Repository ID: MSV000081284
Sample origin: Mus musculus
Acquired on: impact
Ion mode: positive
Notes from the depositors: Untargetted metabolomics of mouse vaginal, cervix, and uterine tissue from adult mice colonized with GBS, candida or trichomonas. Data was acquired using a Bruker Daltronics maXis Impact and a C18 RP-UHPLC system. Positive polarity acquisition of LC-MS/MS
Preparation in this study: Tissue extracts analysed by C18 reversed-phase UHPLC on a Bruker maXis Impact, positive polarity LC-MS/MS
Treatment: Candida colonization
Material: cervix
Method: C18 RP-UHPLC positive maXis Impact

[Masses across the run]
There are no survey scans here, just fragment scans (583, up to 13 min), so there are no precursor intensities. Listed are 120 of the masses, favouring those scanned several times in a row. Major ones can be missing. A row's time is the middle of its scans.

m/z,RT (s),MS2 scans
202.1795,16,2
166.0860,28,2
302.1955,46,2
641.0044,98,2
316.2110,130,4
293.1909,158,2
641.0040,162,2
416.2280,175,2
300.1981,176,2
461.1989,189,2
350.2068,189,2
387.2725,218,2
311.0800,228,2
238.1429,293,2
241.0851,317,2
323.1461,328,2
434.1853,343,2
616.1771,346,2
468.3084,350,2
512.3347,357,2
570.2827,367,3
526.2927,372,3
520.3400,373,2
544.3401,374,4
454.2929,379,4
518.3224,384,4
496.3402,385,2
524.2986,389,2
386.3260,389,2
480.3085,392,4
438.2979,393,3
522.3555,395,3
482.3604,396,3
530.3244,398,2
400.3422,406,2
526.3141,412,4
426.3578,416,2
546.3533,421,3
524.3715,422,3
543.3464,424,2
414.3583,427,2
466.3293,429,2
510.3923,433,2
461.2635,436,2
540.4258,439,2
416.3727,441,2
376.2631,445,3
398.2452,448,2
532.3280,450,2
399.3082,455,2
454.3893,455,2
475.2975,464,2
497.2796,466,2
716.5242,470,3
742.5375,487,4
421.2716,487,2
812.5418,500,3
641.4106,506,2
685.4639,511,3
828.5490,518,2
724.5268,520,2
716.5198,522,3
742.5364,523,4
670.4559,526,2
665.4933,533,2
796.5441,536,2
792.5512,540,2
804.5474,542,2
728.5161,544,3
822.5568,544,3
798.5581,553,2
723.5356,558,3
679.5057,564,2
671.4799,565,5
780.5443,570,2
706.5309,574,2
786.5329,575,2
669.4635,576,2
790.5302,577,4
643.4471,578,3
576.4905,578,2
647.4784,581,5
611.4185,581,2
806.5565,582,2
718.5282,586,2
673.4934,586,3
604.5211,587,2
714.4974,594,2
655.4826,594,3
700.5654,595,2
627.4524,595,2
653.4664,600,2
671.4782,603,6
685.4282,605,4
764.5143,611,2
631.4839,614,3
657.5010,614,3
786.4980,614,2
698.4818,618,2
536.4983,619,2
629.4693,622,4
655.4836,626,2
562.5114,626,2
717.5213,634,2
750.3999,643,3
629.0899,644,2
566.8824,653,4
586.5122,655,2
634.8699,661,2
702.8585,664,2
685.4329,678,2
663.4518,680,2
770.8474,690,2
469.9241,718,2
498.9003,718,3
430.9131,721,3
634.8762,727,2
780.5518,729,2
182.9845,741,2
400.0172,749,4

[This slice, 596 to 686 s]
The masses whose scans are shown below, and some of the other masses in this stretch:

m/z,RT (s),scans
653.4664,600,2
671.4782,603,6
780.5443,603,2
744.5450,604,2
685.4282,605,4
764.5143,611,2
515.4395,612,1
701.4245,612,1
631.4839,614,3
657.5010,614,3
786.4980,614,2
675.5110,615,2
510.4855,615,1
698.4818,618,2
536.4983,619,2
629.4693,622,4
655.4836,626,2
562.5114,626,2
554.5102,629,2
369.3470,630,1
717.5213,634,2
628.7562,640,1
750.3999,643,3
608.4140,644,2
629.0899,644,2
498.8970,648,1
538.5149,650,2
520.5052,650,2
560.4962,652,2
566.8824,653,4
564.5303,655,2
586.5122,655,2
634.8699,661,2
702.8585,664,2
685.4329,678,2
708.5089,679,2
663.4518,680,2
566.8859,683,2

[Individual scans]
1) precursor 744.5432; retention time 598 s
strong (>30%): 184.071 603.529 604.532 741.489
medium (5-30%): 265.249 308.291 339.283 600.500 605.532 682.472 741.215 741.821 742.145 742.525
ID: Losses from the precursor: C2H8NO4P to 603.529.

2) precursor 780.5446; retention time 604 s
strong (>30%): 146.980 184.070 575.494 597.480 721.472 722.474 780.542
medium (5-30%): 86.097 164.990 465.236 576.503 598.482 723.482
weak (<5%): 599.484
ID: Losses from the precursor: C3H9N to 721.472. Small ions: 86.097 C5H12N+.

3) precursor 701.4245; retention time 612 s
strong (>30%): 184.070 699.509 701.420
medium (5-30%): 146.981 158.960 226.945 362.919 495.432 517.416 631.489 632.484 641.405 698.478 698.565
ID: Losses from the precursor: C2H4O2 to 641.405.

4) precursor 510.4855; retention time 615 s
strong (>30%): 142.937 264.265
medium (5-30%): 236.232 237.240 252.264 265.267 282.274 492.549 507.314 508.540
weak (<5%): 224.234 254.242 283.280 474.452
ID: Ion formula probably C32H64NO3+. A better scan would help confirm this. Much of the strong signal is not assigned to this ion.

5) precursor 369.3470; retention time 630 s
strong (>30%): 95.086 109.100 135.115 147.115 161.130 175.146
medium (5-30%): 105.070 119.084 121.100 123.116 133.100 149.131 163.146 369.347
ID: Small ions: 123.116 C9H15+, 105.070 C8H9+, 95.086 C7H11+.

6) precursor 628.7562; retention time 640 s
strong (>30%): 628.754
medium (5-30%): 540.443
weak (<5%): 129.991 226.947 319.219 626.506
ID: Likely inorganic or metal-containing ion. A better scan would help confirm this.

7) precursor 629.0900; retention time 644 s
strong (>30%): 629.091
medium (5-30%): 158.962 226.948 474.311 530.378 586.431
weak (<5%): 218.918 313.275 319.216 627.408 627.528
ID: Likely inorganic or metal-containing ion. A better scan would help confirm this.

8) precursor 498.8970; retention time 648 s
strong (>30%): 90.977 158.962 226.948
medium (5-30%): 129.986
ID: Likely salt cluster ion.

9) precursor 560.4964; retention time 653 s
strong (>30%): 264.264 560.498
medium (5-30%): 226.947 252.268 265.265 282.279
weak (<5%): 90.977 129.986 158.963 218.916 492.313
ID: Likely inorganic or metal-containing ion. A better scan would help confirm this.

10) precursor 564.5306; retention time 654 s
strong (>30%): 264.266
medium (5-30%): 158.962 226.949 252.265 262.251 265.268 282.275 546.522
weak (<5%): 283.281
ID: The ion is C36H70NO3+. A better scan would help confirm this.

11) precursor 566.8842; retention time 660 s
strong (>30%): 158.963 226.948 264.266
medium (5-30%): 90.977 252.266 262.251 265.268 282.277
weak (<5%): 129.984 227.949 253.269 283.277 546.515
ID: Likely salt cluster ion. A better scan would help confirm this.

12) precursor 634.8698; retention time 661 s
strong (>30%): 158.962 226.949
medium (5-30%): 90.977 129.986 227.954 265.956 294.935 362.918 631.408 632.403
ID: Likely inorganic or metal-containing ion.

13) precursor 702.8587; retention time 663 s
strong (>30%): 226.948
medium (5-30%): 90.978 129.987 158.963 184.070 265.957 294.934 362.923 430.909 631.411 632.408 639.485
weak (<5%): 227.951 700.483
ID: Likely salt cluster ion.

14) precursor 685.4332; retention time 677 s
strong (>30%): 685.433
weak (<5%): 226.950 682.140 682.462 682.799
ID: The ion is C42H63NaO4P+. Another ion of the same compound would help confirm this.

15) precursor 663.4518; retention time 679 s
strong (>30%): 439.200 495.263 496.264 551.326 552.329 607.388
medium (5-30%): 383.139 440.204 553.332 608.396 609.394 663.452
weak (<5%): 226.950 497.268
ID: Tris(2,4-di-tert-butylphenyl)phosphate, C42H63O4P, [M+H]+, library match (level 2). SMILES CC(C)(C)c1ccc(OP(=O)(Oc2ccc(C(C)(C)C)cc2C(C)(C)C)Oc2ccc(C(C)(C)C)cc2C(C)(C)C)c(C(C)(C)C)c1. Class: Organic acids and derivatives / Organic phosphoric acids and derivatives.
Peak formulas, by exact mass: m/z 383.139 C22H24O4P+; m/z 495.263 C30H40O4P+ (loss of C12H24); m/z 551.326 C34H48O4P+ (loss of C8H16); m/z 607.388 C38H56O4P+ (loss of C4H8); m/z 608.396 C38H57O4P+•; m/z 663.452 precursor

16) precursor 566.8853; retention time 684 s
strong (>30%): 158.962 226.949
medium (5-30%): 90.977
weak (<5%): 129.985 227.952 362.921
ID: Likely salt cluster ion.

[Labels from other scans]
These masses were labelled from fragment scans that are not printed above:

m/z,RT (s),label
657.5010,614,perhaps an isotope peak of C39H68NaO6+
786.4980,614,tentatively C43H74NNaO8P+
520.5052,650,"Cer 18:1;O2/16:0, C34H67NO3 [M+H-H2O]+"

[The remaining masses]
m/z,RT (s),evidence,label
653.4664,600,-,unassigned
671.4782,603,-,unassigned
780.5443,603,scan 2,unassigned
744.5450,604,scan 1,unassigned
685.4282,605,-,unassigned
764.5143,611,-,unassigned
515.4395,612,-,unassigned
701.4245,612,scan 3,unassigned
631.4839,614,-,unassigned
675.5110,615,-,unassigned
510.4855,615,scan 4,tentatively C32H64NO3+ (the spectrum may be mixed)
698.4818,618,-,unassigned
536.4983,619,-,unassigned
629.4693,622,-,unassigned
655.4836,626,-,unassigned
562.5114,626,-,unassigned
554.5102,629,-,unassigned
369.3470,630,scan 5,unassigned
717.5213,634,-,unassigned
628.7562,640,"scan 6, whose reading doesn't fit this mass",unassigned
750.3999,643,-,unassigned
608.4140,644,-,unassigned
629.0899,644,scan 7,probably an inorganic or metal-containing ion
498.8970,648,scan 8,probably a salt cluster ion
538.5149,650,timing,probably [M+H]+ of the molecule that gives 520.5052 (Cer 18:1;O2/16:0)
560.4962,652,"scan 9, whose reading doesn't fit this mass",unassigned
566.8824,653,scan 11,probably a salt cluster ion
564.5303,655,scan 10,probably C36H70NO3+
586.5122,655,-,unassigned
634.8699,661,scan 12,probably an inorganic or metal-containing ion
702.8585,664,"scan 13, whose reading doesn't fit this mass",unassigned
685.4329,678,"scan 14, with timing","probably [M+Na]+ of the molecule that gives 663.4518 (putatively Tris(2,4-di-tert-butylphenyl)phosphate), usually a lab contaminant"
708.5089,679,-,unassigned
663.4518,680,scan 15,"putatively Tris(2,4-di-tert-butylphenyl)phosphate, C42H63O4P [M+H]+, usually a lab contaminant"
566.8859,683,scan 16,probably a salt cluster ion

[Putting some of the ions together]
- At 650 s, 2 masses probably come from one molecule, Cer 18:1;O2/16:0 (C34H67NO3): 520.5052 [M+H-H2O]+ and 538.5149 [M+H]+.
- At 680 s, 2 masses probably come from one molecule, putatively Tris(2,4-di-tert-butylphenyl)phosphate (C42H63O4P), usually a lab contaminant: 663.4518 [M+H]+ and 685.4329 [M+Na]+.